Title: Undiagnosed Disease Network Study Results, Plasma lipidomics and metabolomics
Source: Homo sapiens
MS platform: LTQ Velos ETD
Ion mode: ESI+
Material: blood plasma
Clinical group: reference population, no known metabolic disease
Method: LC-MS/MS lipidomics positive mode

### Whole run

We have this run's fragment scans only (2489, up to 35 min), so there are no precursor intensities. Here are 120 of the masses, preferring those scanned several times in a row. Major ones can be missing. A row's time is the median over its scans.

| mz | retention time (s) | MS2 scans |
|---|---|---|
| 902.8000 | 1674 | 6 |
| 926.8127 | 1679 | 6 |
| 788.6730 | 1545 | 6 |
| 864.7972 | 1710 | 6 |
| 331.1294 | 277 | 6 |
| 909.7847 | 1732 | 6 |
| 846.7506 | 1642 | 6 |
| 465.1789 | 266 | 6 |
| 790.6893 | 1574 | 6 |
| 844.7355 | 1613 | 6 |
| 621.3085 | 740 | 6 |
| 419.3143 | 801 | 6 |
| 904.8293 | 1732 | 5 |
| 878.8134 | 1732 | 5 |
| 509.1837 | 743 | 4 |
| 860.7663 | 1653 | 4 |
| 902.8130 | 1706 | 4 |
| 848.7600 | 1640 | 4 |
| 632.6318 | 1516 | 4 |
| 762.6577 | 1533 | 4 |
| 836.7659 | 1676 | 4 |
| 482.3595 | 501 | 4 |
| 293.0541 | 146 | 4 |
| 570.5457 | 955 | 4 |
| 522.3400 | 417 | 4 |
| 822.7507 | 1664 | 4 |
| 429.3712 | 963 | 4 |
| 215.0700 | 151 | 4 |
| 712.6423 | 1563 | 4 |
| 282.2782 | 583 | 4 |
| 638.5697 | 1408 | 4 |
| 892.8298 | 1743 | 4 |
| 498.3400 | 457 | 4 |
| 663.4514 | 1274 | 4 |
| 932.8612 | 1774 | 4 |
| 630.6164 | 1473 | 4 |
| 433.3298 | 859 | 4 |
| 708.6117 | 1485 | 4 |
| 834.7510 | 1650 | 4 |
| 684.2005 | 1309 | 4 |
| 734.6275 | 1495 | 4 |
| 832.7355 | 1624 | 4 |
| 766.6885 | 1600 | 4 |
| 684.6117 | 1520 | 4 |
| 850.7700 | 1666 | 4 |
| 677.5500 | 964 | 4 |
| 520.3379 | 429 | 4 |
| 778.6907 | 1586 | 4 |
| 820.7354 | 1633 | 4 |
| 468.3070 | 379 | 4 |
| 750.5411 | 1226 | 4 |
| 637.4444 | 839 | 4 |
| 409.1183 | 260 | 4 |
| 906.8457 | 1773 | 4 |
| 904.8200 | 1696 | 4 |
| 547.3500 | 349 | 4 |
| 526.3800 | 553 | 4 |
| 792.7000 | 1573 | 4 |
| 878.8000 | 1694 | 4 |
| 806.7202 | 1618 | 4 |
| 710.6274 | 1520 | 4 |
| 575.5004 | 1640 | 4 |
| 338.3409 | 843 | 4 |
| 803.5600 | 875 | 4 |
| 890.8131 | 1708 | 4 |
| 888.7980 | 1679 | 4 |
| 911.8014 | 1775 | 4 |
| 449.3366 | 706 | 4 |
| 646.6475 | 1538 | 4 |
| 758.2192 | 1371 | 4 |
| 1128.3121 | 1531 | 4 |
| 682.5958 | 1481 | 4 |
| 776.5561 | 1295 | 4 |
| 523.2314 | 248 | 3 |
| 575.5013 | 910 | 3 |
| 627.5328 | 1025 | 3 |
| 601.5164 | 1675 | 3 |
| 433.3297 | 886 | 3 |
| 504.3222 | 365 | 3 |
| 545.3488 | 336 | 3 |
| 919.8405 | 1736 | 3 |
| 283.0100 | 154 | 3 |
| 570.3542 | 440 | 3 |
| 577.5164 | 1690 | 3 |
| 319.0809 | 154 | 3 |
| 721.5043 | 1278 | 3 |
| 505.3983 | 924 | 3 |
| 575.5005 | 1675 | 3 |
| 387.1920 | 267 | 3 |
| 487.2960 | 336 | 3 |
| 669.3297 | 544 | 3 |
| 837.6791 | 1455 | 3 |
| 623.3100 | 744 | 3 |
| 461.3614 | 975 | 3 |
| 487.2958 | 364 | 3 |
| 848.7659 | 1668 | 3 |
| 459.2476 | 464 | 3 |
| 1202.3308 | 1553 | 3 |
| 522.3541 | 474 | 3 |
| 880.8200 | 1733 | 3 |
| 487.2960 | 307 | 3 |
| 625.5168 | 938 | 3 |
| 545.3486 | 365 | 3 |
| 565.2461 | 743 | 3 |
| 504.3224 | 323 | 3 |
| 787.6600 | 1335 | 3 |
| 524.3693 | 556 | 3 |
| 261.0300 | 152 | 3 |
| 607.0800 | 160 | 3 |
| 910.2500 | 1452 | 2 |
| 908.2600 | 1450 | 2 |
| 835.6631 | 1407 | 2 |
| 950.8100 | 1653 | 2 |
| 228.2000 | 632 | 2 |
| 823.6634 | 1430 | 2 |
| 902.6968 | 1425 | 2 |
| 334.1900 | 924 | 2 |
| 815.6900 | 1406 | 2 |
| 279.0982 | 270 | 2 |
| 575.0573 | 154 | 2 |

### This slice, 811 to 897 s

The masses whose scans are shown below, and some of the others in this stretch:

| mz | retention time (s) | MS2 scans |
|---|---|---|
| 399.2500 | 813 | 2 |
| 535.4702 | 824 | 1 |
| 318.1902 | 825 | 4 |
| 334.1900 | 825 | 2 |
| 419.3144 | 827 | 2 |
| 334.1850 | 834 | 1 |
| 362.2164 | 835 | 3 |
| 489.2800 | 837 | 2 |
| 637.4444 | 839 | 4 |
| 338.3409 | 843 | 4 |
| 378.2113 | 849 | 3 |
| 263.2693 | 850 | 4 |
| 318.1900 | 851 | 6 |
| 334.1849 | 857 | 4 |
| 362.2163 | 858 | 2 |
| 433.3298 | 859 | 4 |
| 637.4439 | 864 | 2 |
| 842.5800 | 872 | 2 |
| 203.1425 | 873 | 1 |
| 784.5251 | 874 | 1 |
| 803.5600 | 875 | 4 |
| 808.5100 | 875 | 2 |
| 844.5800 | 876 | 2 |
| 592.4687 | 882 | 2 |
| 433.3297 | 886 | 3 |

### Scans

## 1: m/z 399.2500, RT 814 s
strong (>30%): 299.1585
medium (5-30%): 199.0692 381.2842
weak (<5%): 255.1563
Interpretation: The ion is C18H40O7P+. A better scan would help confirm this. Some main peaks are unassigned, so the spectrum may be mixed.

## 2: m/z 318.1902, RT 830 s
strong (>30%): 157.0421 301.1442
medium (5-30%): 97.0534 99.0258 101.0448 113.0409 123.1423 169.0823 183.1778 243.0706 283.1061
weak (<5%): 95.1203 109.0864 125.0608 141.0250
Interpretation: The ion is C15H28NO6+. A better scan would help confirm this. Some main peaks are unassigned, so the spectrum may be mixed.

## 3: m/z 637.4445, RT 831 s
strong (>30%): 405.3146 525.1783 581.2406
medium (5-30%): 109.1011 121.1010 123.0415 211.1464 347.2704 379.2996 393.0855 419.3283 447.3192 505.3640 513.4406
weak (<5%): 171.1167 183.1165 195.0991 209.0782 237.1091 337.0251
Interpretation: Fragments with one fitting formula: 121.1010 C9H13+, 109.1011 C8H13+. No formula scored well. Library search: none.

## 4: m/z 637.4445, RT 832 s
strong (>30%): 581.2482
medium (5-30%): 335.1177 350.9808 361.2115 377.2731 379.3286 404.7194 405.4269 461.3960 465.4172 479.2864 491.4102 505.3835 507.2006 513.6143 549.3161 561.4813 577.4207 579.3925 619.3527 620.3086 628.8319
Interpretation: Best ion formula, uncertain: C40H61O6+. Some main peaks are unassigned, so the spectrum may be mixed.

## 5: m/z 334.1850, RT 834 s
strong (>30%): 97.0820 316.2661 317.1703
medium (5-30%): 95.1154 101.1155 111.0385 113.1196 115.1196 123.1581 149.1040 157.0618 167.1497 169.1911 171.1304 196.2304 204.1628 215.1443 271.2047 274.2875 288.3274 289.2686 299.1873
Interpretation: Best ion formula, uncertain: C15H28NO7+. A better scan would help confirm this.

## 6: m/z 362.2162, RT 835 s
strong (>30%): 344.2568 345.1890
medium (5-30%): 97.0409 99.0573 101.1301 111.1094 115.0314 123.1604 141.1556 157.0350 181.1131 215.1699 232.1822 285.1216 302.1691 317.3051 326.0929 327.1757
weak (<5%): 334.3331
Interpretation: The ion is C17H32NO7+. A better scan would help confirm this.

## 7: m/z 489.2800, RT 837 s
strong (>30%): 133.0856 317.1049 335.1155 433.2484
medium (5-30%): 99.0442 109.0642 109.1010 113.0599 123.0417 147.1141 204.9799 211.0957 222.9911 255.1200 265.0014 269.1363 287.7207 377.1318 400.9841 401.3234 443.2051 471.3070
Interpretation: Fragments with one fitting formula: 133.0856 C6H13O3+, 113.0599 C6H9O2+, 109.1010 C8H13+, 99.0442 C5H7O2+. No formula scored well. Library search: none.

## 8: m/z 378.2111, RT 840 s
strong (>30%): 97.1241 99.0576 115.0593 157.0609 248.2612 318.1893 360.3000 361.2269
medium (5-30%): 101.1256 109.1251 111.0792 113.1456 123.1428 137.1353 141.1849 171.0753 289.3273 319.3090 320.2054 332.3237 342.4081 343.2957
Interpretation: Fragments with one fitting formula: 171.0753 C7H11N2O3+, 157.0609 C6H9N2O3+. No formula scored well. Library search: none.

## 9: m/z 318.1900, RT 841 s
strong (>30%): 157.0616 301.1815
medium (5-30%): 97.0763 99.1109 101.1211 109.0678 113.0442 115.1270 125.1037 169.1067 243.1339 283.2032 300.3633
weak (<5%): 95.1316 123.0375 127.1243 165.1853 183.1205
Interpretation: The ion is C15H28NO6+. A better scan would help confirm this. Some main peaks are unassigned, so the spectrum may be mixed.

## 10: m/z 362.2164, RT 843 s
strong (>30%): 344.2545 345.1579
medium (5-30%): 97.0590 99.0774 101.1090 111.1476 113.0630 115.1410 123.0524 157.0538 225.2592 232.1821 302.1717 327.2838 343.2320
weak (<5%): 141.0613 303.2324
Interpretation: Best ion formula, uncertain: C17H32NO7+. A better scan would help confirm this.

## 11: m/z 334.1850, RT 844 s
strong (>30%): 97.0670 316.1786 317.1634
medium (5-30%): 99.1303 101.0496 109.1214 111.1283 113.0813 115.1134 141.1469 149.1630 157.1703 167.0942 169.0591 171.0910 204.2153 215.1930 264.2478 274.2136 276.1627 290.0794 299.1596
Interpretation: Best ion formula, uncertain: C15H28NO7+. A better scan would help confirm this.

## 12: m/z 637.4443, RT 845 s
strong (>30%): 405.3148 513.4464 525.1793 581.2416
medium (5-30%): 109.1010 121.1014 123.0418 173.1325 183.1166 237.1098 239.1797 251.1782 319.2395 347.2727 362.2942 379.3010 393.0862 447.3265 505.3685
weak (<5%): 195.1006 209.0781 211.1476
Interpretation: Fragments with one fitting formula: 173.1325 C13H17+, 121.1014 C9H13+, 109.1010 C8H13+. No formula scored well. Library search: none.

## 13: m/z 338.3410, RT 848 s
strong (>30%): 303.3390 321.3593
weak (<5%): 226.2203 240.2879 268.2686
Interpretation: The ion is C22H44NO+. A better scan would help confirm this. Some main peaks are unassigned, so the spectrum may be mixed.

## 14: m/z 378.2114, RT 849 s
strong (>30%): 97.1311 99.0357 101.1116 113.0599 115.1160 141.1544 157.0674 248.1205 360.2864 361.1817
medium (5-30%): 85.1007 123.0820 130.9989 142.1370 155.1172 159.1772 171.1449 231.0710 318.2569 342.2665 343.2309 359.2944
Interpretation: Fragments with one fitting formula: 155.1172 C8H15N2O+, 113.0599 C6H9O2+, 85.1007 C6H13+. No formula scored well. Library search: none.

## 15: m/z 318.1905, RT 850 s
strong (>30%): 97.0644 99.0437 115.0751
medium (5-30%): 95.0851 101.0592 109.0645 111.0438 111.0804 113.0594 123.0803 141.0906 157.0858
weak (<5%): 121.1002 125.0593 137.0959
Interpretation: Ion C15H28NO6+, likely [M+NH4]+ of C15H24O6; structure open. Estimated probability 0.87.
Fragment ions: 95.0851 C7H11+; 97.0644 C6H9O+; 99.0437 C5H7O2+; 101.0592 C5H9O2+; 109.0645 C7H9O+; 111.0438 C6H7O2+; 111.0804 C7H11O+; 113.0594 C6H9O2+; 115.0751 C6H11O2+; 121.1002 C9H13+ (loss of C6H15NO6); 123.0803 C8H11O+ (loss of C7H17NO5); 125.0593 C7H9O2+ (loss of C8H19NO4); 137.0959 C9H13O+ (loss of C6H15NO5); 141.0906 C8H13O2+ (loss of C7H15NO4); 157.0858 C8H13O3+ (loss of C7H15NO3)
Possible structures for C15H24O6 [M+NH4]+ (probability): CC=COC1C(C2COC(C)(C)O2)OC2OC(C)(C)OC21 0.11; other 0.89

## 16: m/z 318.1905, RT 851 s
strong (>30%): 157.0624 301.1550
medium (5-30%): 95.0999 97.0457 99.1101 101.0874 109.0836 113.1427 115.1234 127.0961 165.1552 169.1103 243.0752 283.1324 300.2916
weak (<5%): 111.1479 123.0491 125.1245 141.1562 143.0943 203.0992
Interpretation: The ion is C15H28NO6+. A better scan would help confirm this. Some main peaks are unassigned, so the spectrum may be mixed.

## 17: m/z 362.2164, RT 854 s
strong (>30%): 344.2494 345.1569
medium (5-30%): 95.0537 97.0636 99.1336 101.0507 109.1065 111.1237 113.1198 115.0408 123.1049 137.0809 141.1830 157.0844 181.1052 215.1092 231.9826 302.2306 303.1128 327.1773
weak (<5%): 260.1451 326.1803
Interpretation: The ion is C17H32NO7+. A better scan would help confirm this.

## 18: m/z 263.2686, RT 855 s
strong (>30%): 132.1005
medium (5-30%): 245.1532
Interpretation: Best ion formula, uncertain: C14H35N2O2+. A better scan would help confirm this.

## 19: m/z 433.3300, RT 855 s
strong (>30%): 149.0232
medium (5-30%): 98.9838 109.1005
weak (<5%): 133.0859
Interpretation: Ion C27H45O4+, likely [M+H]+ of C27H44O4; structure open. A better scan would help confirm this. Estimated probability 0.74.
Fragment ions: 109.1005 C8H13+; 149.0232 C8H5O3+

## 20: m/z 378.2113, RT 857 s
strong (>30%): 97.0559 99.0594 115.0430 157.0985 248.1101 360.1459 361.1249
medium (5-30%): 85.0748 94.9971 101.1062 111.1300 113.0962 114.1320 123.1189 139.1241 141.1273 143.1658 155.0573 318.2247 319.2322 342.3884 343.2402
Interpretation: Fragments with one fitting formula: 141.1273 C9H17O+, 113.0962 C7H13O+. No formula scored well. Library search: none.

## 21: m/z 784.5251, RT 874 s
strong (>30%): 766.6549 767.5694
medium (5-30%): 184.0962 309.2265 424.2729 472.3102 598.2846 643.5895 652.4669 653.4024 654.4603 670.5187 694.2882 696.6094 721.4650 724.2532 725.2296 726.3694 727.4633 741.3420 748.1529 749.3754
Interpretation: Best ion formula, uncertain: C46H75NO7P+. A better scan would help confirm this.

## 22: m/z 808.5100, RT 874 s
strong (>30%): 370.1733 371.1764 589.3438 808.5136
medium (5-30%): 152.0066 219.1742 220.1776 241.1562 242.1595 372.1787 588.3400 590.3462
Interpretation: Best ion formula, uncertain: C48H69N3NaO6+. What was isolated is the M+2 isotope of that ion. Estimated probability 0.53.

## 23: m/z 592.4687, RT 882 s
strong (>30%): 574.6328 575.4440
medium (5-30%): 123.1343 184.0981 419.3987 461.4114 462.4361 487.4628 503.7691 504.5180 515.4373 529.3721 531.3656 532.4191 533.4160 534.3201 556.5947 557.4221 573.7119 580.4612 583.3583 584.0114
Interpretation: The ion is C32H67NO6P+. A better scan would help confirm this.

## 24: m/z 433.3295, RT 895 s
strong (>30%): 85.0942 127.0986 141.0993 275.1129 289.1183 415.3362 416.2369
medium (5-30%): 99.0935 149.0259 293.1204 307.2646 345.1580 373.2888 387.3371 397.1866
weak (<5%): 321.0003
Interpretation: Best ion formula, uncertain: C27H45O4+. A better scan would help confirm this. Some main peaks are unassigned, so the spectrum may be mixed.

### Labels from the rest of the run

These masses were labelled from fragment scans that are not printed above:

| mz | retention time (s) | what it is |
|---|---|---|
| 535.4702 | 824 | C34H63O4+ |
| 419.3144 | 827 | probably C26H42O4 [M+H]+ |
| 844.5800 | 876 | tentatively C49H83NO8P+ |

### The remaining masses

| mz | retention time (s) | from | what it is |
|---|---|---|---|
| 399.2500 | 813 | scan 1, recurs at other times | probably C18H40O7P+ (the spectrum may be mixed) (perhaps background, or a peak's tail) |
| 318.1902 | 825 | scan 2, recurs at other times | probably C15H28NO6+ (the spectrum may be mixed) (perhaps background, or a peak's tail) |
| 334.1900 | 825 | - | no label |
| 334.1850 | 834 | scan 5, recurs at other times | tentatively C15H28NO7+ (perhaps background, or a peak's tail) |
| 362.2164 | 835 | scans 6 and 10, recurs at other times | probably C17H32NO7+ (perhaps background, or a peak's tail) |
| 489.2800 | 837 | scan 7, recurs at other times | no label (perhaps background, or a peak's tail) |
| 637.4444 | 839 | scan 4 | tentatively C40H61O6+ (the spectrum may be mixed) |
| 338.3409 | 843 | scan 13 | probably C22H44NO+ (the spectrum may be mixed) |
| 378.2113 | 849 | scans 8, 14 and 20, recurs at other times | no label (perhaps background, or a peak's tail) |
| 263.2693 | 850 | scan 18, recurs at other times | tentatively C14H35N2O2+ (perhaps background, or a peak's tail) |
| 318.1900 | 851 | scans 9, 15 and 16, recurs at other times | probably C15H24O6 [M+NH4]+ (perhaps background, or a peak's tail) |
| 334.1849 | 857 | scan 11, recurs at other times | tentatively C15H28NO7+ (perhaps background, or a peak's tail) |
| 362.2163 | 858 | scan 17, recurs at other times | probably C17H32NO7+ (perhaps background, or a peak's tail) |
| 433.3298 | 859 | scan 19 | probably C27H44O4 [M+H]+ |
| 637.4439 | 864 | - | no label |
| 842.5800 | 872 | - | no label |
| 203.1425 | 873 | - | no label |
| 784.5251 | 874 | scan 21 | tentatively C46H75NO7P+ |
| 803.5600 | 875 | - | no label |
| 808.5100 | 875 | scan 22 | perhaps an isotope peak of C48H69N3NaO6+ |
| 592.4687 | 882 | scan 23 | probably C32H67NO6P+ |
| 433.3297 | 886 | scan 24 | tentatively C27H45O4+ (the spectrum may be mixed) |